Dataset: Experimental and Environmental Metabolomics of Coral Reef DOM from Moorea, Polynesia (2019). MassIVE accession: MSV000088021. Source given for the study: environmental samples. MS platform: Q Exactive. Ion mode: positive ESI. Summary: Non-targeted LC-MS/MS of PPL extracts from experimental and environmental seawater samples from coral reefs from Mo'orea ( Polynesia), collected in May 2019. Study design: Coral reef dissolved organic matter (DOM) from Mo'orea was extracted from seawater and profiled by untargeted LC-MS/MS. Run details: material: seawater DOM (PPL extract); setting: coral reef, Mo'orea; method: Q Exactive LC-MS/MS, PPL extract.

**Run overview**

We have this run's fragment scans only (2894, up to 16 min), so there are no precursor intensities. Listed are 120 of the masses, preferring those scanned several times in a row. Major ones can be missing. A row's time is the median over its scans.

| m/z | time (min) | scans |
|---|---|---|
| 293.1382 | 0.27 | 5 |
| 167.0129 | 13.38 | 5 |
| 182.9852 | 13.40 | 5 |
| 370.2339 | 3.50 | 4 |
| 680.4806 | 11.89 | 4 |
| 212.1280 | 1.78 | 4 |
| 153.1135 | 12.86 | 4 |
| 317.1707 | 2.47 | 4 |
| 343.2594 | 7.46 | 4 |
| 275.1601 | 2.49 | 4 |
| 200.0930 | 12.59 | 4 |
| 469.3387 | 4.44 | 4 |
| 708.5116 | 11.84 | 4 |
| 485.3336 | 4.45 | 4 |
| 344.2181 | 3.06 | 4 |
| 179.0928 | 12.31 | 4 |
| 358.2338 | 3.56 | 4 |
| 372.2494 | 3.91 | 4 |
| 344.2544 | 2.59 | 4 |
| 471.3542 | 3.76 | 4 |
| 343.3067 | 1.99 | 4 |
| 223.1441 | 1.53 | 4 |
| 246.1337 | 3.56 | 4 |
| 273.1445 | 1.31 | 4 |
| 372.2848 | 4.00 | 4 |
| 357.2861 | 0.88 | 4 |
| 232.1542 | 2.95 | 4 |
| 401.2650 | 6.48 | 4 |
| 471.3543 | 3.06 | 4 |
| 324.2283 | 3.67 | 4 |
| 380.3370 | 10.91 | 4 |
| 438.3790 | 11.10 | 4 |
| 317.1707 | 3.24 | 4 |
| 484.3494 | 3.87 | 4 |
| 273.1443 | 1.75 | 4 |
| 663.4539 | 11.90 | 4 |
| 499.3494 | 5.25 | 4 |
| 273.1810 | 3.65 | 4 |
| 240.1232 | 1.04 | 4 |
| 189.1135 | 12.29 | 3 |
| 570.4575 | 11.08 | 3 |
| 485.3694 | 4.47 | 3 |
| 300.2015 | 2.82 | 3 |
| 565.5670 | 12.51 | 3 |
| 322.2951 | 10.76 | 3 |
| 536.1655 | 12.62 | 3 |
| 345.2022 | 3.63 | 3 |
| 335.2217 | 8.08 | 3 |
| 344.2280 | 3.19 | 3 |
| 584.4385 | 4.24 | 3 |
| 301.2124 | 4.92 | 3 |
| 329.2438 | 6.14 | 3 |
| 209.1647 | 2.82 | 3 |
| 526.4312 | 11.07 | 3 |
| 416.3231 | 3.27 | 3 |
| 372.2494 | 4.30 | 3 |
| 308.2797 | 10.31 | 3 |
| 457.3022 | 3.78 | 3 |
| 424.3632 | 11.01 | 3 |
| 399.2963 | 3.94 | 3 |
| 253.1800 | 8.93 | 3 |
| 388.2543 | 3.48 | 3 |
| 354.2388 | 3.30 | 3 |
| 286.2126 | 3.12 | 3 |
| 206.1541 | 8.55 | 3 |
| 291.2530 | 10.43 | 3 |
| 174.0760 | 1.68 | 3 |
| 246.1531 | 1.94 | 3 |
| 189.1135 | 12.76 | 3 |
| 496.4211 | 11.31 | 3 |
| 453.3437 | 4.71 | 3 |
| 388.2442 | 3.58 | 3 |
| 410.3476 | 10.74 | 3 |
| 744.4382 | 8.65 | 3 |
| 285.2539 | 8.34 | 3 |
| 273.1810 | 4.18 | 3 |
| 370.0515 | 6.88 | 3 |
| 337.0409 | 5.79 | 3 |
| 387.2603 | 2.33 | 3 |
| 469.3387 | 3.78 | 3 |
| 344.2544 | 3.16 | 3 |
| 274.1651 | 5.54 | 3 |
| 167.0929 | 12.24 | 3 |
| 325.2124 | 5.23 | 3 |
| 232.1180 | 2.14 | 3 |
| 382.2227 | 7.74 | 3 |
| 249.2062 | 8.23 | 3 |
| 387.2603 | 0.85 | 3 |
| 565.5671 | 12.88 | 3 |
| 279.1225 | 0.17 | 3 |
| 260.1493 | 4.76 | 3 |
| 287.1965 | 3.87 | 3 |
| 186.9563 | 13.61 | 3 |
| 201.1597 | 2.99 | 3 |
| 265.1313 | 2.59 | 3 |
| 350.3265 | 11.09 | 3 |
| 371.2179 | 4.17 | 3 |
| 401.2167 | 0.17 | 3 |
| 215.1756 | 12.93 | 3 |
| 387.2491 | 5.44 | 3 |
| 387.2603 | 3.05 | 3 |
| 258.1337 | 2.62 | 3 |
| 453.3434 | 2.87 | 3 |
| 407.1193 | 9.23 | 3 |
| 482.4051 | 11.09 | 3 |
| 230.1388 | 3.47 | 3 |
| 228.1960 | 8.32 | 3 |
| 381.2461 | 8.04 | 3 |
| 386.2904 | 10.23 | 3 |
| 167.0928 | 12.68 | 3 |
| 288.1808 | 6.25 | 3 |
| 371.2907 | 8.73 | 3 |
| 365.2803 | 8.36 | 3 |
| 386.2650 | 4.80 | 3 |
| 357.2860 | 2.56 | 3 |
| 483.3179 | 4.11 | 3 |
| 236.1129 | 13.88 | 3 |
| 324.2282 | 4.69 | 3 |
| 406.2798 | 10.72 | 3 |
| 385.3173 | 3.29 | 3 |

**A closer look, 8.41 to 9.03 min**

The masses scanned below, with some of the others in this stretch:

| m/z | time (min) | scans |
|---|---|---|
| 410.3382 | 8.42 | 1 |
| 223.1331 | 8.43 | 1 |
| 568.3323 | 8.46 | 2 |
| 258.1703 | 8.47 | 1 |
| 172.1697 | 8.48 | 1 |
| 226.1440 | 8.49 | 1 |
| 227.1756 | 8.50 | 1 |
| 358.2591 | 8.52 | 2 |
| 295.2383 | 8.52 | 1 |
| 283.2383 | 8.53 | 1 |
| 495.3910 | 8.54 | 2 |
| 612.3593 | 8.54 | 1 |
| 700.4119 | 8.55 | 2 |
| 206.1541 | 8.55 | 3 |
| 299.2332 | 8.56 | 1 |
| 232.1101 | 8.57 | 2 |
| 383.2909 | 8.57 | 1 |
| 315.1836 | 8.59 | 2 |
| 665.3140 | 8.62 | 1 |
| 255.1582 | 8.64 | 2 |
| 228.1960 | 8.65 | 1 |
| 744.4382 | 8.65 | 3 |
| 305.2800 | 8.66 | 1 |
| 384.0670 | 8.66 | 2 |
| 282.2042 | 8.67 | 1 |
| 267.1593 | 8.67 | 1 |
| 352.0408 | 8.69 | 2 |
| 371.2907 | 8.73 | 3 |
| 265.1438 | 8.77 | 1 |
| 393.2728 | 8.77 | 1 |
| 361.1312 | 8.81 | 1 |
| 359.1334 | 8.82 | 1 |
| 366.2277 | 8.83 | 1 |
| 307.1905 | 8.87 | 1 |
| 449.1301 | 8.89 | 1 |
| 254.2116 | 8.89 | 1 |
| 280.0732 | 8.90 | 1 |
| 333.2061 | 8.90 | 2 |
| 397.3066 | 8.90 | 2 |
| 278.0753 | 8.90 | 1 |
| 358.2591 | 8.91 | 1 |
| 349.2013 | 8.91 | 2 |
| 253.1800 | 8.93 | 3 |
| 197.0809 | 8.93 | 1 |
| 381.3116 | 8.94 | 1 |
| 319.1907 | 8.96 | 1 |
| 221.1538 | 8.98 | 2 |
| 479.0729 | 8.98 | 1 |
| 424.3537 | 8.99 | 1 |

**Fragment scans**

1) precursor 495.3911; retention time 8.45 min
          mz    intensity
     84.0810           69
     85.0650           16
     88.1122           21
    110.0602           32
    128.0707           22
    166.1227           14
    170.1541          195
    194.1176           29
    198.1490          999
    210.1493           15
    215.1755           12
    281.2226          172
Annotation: Likely formula C27H50N4O4 ([M+H]+, ion C27H51N4O4+). This scan alone may not settle the call. Estimated probability 0.75.
Peak formulas, by exact mass:
m/z 281.2226 C16H29N2O2+
m/z 198.1490 C11H20NO2+
m/z 170.1541 C10H20NO+
m/z 84.0810 C5H10N+

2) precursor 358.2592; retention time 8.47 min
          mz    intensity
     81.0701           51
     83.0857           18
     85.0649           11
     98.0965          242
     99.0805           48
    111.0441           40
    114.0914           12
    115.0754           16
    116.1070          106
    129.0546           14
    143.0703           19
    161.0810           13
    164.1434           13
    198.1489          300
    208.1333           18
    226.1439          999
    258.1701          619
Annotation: Best ion formula, uncertain: C19H36NO5+. Estimated probability 0.71.
Peak formulas, by exact mass:
m/z 258.1701 C13H24NO4+
m/z 226.1439 C12H20NO3+
m/z 198.1489 C11H20NO2+
m/z 116.1070 C6H14NO+
m/z 111.0441 C6H7O2+
m/z 99.0805 C6H11O+
m/z 98.0965 C6H12N+
m/z 81.0701 C6H9+

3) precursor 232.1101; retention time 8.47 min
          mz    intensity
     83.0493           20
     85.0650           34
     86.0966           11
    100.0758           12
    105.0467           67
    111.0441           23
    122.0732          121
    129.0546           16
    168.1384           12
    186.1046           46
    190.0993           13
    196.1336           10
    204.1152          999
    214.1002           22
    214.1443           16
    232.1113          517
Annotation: Composition C11H19ClNO2+; not identified further. Estimated probability 0.91.
Peak formulas, by exact mass:
m/z 232.1113 C11H19ClNO2+ (precursor)
m/z 204.1152 C10H19ClNO+
m/z 186.1046 C10H17ClN+
m/z 122.0732 C5H13ClN+
m/z 105.0467 C5H10Cl+

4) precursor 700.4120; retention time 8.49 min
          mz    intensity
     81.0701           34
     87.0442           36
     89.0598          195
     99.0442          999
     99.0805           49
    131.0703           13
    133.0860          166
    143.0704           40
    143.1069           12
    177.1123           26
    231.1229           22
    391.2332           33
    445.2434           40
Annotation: Likely formula C32H58O15 ([M+NH4]+, ion C32H62NO15+). Estimated probability 0.99.
Peak formulas, by exact mass:
m/z 143.0704 C7H11O3+
m/z 133.0860 C6H13O3+
m/z 99.0805 C6H11O+
m/z 99.0442 C5H7O2+
m/z 89.0598 C4H9O2+

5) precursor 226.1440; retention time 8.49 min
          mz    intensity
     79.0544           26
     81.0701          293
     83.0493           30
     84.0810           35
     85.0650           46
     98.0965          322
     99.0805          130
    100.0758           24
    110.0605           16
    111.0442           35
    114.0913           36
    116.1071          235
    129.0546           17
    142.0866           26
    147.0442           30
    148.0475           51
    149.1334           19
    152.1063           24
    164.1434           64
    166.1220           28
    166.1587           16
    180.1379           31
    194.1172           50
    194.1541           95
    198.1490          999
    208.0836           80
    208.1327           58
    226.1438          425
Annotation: Composition C12H20NO3+; not identified further. Estimated probability 1.00.
Peak formulas, by exact mass:
m/z 226.1438 C12H20NO3+ (precursor)
m/z 208.1327 C12H18NO2+
m/z 198.1490 C11H20NO2+
m/z 194.1172 C11H16NO2+
m/z 164.1434 C11H18N+
m/z 116.1071 C6H14NO+
m/z 99.0805 C6H11O+
m/z 98.0965 C6H12N+
m/z 85.0650 C5H9O+
m/z 81.0701 C6H9+

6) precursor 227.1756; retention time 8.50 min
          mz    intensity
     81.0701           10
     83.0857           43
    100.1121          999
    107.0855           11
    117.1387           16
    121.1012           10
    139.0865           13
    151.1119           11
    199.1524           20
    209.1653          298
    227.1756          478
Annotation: Composition C12H23N2O2+; not identified further. Estimated probability 1.00.
Peak formulas, by exact mass:
m/z 227.1756 C12H23N2O2+ (precursor)
m/z 209.1653 C12H21N2O+
m/z 100.1121 C6H14N+
m/z 83.0857 C6H11+

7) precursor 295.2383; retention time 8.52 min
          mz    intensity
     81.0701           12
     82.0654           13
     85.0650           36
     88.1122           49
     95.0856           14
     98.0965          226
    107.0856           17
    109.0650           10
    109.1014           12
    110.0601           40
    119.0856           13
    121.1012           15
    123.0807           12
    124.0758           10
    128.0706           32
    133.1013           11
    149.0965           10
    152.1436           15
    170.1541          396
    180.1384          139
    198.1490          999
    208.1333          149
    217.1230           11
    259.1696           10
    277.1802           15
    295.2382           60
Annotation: Composition C17H31N2O2+; not identified further. Estimated probability 0.91.
Peak formulas, by exact mass:
m/z 295.2382 C17H31N2O2+ (precursor)
m/z 208.1333 C12H18NO2+
m/z 198.1490 C11H20NO2+
m/z 180.1384 C11H18NO+
m/z 170.1541 C10H20NO+
m/z 110.0601 C6H8NO+
m/z 98.0965 C6H12N+
m/z 88.1122 C5H14N+

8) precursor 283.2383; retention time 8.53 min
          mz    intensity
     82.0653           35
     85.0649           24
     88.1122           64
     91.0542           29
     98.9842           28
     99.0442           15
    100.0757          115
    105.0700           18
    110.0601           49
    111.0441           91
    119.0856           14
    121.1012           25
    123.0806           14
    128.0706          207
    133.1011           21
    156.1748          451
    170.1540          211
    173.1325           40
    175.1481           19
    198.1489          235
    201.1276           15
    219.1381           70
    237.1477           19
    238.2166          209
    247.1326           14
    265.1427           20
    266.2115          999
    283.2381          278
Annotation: Likely formula C16H30N2O2 ([M+H]+, ion C16H31N2O2+). Estimated probability 0.98.
Peak formulas, by exact mass:
m/z 283.2381 C16H31N2O2+ (precursor)
m/z 266.2115 C16H28NO2+
m/z 238.2166 C15H28NO+
m/z 198.1489 C11H20NO2+
m/z 170.1540 C10H20NO+
m/z 156.1748 C10H22N+
m/z 111.0441 C6H7O2+
m/z 110.0601 C6H8NO+
m/z 100.0757 C5H10NO+
m/z 88.1122 C5H14N+

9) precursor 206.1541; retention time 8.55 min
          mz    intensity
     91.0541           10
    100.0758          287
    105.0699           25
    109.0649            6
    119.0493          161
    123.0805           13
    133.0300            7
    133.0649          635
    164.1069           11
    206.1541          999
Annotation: Likely formula C13H19NO ([M+H]+, ion C13H20NO+). Estimated probability 0.99. Likely class: Benzene and substituted derivatives.
Peak formulas, by exact mass:
m/z 206.1541 C13H20NO+ (precursor)
m/z 133.0649 C9H9O+
m/z 119.0493 C8H7O+
m/z 100.0758 C5H10NO+

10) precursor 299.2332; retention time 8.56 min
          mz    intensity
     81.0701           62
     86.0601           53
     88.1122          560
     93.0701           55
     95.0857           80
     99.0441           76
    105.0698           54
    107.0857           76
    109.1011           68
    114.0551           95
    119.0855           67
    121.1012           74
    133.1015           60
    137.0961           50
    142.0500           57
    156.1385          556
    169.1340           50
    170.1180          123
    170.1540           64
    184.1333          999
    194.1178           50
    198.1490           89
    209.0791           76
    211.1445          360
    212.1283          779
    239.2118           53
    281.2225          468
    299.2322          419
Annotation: Likely formula C16H30N2O3 ([M+H]+, ion C16H31N2O3+). Estimated probability 0.96.
Peak formulas, by exact mass:
m/z 299.2322 C16H31N2O3+ (precursor)
m/z 281.2225 C16H29N2O2+
m/z 239.2118 C14H27N2O+
m/z 212.1283 C11H18NO3+
m/z 211.1445 C11H19N2O2+
m/z 198.1490 C11H20NO2+
m/z 184.1333 C10H18NO2+
m/z 170.1540 C10H20NO+
m/z 170.1180 C9H16NO2+
m/z 169.1340 C9H17N2O+
m/z 156.1385 C9H18NO+
m/z 142.0500 C6H8NO3+
m/z 137.0961 C9H13O+
m/z 133.1015 C10H13+
m/z 121.1012 C9H13+
m/z 119.0855 C9H11+
m/z 114.0551 C5H8NO2+
m/z 109.1011 C8H13+
m/z 107.0857 C8H11+
m/z 105.0698 C8H9+
m/z 99.0441 C5H7O2+
m/z 95.0857 C7H11+
m/z 93.0701 C7H9+
m/z 88.1122 C5H14N+
m/z 86.0601 C4H8NO+
m/z 81.0701 C6H9+

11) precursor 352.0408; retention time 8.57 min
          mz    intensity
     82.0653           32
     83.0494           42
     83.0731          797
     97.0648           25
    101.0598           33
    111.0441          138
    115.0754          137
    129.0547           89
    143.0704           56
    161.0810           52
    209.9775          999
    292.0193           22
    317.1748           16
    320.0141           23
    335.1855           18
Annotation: By mass alone: 143.0704 C7H11O3+, 129.0547 C6H9O3+, 115.0754 C6H11O2+, 111.0441 C6H7O2+. Tentative formulas, best first: C9H16NNaO10P+ 0.39; C16H15ClNO4S+ 0.10. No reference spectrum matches.

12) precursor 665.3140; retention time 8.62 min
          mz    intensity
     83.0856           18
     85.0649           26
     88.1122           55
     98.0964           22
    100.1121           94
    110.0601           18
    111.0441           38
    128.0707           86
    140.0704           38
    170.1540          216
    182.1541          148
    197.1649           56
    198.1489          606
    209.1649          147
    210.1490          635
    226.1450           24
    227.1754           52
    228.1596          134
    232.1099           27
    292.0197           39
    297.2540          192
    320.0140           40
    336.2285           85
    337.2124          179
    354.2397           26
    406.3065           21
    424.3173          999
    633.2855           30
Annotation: By mass alone: 170.1540 C10H20NO+, 100.1121 C6H14N+, 88.1122 C5H14N+. No formula scored well. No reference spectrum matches.

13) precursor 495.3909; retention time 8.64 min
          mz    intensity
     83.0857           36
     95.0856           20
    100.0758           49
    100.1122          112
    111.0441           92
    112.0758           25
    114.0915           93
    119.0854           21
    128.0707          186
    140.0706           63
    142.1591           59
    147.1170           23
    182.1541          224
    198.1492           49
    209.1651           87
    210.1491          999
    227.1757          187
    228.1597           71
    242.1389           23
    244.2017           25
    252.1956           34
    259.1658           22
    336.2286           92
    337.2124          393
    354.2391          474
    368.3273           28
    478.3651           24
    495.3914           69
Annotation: Likely formula C27H50N4O4 ([M+H]+, ion C27H51N4O4+). Estimated probability 0.86.
Peak formulas, by exact mass:
m/z 495.3914 C27H51N4O4+ (precursor)
m/z 354.2391 C18H32N3O4+
m/z 337.2124 C18H29N2O4+
m/z 336.2286 C18H30N3O3+
m/z 228.1597 C12H22NO3+
m/z 227.1757 C12H23N2O2+
m/z 210.1491 C12H20NO2+
m/z 209.1651 C12H21N2O+
m/z 198.1492 C11H20NO2+
m/z 182.1541 C11H20NO+
m/z 142.1591 C9H20N+
m/z 140.0706 C7H10NO2+
m/z 114.0915 C6H12NO+
m/z 111.0441 C6H7O2+
m/z 100.1122 C6H14N+
m/z 100.0758 C5H10NO+

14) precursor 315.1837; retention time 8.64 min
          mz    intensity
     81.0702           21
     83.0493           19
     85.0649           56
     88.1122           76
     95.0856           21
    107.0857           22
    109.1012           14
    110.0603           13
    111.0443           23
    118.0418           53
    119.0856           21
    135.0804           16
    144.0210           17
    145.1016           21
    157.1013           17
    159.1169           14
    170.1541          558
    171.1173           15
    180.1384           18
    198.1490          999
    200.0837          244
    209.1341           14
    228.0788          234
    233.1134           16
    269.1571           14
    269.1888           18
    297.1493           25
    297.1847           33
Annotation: By mass alone: 170.1541 C10H20NO+, 88.1122 C5H14N+, 85.0649 C5H9O+. No formula scored well. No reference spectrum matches.

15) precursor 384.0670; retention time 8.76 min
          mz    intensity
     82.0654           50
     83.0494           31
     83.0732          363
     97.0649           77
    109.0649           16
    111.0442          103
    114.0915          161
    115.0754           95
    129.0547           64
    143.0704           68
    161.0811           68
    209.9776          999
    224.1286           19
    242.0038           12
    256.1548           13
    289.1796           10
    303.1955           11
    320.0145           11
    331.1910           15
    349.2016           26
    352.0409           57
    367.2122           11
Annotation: By mass alone: 161.0811 C7H13O4+, 143.0704 C7H11O3+, 129.0547 C6H9O3+, 115.0754 C6H11O2+, 114.0915 C6H12NO+, 111.0442 C6H7O2+, 97.0649 C6H9O+, 82.0654 C5H8N+. Tentative formulas, best first: C14H14N3O10+ 0.23; C10H20NNaO11P+ 0.14. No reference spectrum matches.

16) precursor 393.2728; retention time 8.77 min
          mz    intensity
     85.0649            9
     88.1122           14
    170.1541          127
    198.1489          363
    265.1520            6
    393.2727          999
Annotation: Composition C20H38N2NaO4+; not identified further. Another ion of the same compound would help confirm this. Estimated probability 0.94.
Peak formulas, by exact mass:
m/z 393.2727 C20H38N2NaO4+ (precursor)
m/z 198.1489 C11H20NO2+
m/z 170.1541 C10H20NO+

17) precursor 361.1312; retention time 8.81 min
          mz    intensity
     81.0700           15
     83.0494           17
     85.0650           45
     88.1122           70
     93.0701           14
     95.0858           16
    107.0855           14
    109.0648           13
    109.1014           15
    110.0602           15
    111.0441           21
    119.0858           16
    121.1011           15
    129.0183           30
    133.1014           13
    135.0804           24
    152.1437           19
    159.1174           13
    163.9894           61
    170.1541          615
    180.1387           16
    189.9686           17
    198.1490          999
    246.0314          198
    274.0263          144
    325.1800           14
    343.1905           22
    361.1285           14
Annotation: Tentative formulas, best first: C18H22N2O4P+ 0.64. Top candidate: [M+H]+ of C18H21N2O4P. Assuming C18H22N2O4P+: fragments: 274.0263 C13H9NO4P+, 246.0314 C12H9NO3P+, 88.1122 C5H14N+, 85.0650 C5H9O+. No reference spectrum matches.

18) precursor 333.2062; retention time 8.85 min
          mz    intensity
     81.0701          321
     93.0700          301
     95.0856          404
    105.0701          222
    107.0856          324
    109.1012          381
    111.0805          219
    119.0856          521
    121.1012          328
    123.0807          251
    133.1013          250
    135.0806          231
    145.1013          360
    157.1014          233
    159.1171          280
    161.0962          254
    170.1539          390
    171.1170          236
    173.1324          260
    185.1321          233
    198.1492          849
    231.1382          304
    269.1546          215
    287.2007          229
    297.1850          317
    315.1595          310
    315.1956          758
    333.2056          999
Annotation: Likely formula C20H28O4 ([M+H]+, ion C20H29O4+). Estimated probability 0.83.
Peak formulas, by exact mass:
m/z 333.2056 C20H29O4+ (precursor)
m/z 315.1956 C20H27O3+
m/z 297.1850 C20H25O2+
m/z 287.2007 C19H27O2+
m/z 269.1546 C18H21O2+
m/z 231.1382 C15H19O2+
m/z 185.1321 C14H17+
m/z 173.1324 C13H17+
m/z 171.1170 C13H15+
m/z 161.0962 C11H13O+
m/z 159.1171 C12H15+
m/z 157.1014 C12H13+
m/z 145.1013 C11H13+
m/z 135.0806 C9H11O+
m/z 133.1013 C10H13+
m/z 123.0807 C8H11O+
m/z 121.1012 C9H13+
m/z 119.0856 C9H11+
m/z 111.0805 C7H11O+
m/z 109.1012 C8H13+
m/z 107.0856 C8H11+
m/z 105.0701 C8H9+
m/z 95.0856 C7H11+
m/z 93.0700 C7H9+
m/z 81.0701 C6H9+

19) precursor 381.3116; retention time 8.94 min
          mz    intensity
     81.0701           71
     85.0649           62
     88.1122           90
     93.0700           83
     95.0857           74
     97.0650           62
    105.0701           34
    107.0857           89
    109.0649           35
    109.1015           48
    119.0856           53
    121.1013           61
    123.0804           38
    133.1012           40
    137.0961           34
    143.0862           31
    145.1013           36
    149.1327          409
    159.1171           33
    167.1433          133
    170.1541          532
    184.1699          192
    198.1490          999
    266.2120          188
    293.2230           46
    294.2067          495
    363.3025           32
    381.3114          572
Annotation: Best ion formula, uncertain: C22H41N2O3+. Estimated probability 0.89.
Peak formulas, by exact mass:
m/z 381.3114 C22H41N2O3+ (precursor)
m/z 294.2067 C17H28NO3+
m/z 293.2230 C17H29N2O2+
m/z 266.2120 C16H28NO2+
m/z 198.1490 C11H20NO2+
m/z 184.1699 C11H22NO+
m/z 170.1541 C10H20NO+
m/z 167.1433 C11H19O+
m/z 149.1327 C11H17+
m/z 121.1013 C9H13+
m/z 119.0856 C9H11+
m/z 109.1015 C8H13+
m/z 107.0857 C8H11+
m/z 97.0650 C6H9O+
m/z 95.0857 C7H11+
m/z 93.0700 C7H9+
m/z 88.1122 C5H14N+
m/z 85.0649 C5H9O+
m/z 81.0701 C6H9+

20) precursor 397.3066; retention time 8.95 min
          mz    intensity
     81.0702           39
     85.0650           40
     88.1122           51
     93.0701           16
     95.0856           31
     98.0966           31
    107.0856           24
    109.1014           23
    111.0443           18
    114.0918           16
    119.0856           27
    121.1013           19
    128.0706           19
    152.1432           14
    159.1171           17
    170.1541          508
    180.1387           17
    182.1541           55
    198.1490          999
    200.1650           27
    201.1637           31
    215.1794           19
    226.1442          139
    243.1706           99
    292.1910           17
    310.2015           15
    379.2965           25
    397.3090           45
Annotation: [M+H]+ of C22H40N2O4; a weak lead is CC(C)NC(CCC(=O)NC(CCC(=O)C(C)C)C(=O)C(C)C)C(=O)C(C)C or something close to it. Estimated probability 0.50.
Peak formulas, by exact mass:
m/z 397.3090 C22H41N2O4+ (precursor)
m/z 243.1706 C12H23N2O3+
m/z 226.1442 C12H20NO3+
m/z 198.1490 C11H20NO2+
m/z 182.1541 C11H20NO+
m/z 170.1541 C10H20NO+
m/z 88.1122 C5H14N+
Possible structures for C22H40N2O4 [M+H]+ (probability):
0.22 CC(C)NC(CCC(=O)NC(CCC(=O)C(C)C)C(=O)C(C)C)C(=O)C(C)C
0.78 not listed

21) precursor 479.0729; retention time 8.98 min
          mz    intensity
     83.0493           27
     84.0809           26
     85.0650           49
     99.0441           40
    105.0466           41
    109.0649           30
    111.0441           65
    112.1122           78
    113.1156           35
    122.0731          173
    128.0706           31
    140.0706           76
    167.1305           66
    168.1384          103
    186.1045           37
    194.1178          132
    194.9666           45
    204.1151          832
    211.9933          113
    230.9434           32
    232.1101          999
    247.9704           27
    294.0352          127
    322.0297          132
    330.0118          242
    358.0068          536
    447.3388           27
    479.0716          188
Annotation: By mass alone: 168.1384 C10H18NO+, 140.0706 C7H10NO2+, 112.1122 C7H14N+, 111.0441 C6H7O2+. No formula scored well. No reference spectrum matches.

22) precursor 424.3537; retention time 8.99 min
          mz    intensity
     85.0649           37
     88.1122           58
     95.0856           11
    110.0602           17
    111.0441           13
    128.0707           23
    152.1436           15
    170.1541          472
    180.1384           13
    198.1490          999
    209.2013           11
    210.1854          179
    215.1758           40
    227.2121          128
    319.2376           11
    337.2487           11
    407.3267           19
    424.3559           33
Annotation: Composition C24H46N3O3+; not identified further. Estimated probability 0.99.
Peak formulas, by exact mass:
m/z 424.3559 C24H46N3O3+ (precursor)
m/z 227.2121 C13H27N2O+
m/z 210.1854 C13H24NO+
m/z 198.1490 C11H20NO2+
m/z 170.1541 C10H20NO+
m/z 88.1122 C5H14N+

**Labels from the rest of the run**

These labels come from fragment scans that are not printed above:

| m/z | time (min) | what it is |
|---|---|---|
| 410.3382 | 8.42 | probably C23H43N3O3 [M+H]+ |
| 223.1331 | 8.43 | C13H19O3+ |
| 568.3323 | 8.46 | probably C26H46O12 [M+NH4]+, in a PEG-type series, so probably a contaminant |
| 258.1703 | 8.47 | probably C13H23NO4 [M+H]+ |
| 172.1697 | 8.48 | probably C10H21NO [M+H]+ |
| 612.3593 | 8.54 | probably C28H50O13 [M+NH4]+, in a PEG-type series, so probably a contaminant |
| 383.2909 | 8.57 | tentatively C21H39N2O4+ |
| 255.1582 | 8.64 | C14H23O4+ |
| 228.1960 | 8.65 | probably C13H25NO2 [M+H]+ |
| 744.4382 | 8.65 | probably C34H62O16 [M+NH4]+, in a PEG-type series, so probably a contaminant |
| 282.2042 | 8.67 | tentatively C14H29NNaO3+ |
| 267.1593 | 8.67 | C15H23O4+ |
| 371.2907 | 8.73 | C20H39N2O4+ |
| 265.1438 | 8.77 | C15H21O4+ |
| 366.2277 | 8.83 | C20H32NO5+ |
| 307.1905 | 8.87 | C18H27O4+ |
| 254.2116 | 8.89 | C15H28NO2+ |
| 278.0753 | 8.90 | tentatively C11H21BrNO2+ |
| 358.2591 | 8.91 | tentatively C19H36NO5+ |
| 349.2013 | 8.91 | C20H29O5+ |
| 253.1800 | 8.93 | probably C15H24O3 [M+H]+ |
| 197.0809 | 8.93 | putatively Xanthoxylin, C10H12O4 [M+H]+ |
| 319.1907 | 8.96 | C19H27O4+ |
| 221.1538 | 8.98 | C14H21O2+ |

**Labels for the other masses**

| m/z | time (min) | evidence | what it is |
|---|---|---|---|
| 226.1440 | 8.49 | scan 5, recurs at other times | C12H20NO3+ (perhaps background, or a peak's tail) |
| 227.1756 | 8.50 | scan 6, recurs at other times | C12H23N2O2+ (perhaps background, or a peak's tail) |
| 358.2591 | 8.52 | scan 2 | tentatively C19H36NO5+ |
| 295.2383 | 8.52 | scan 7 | C17H31N2O2+ |
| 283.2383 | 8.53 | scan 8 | probably C16H30N2O2 [M+H]+ |
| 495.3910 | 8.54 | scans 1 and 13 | probably C27H50N4O4 [M+H]+ |
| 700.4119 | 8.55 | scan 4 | probably C32H58O15 [M+NH4]+, in a PEG-type series, so probably a contaminant |
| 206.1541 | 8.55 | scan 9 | probably C13H19NO [M+H]+ |
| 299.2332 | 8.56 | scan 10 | probably C16H30N2O3 [M+H]+ |
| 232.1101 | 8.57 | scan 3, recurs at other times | C11H19ClNO2+ (perhaps background, or a peak's tail) |
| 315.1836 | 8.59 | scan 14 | no label |
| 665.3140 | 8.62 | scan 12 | no label |
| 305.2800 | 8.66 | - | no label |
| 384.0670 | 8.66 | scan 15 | no label |
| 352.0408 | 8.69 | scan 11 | no label |
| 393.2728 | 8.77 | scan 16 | probably C20H38N2NaO4+ |
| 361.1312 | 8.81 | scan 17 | no label |
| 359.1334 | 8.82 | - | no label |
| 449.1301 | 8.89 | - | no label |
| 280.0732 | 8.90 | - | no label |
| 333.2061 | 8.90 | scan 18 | probably C20H28O4 [M+H]+ |
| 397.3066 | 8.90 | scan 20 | tentatively CC(C)NC(CCC(=O)NC(CCC(=O)C(C)C)C(=O)C(C)C)C(=O)C(C)C or an isomer, C22H40N2O4 [M+H]+ |
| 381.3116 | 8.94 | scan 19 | tentatively C22H41N2O3+ |
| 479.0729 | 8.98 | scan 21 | no label |
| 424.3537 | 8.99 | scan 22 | C24H46N3O3+ |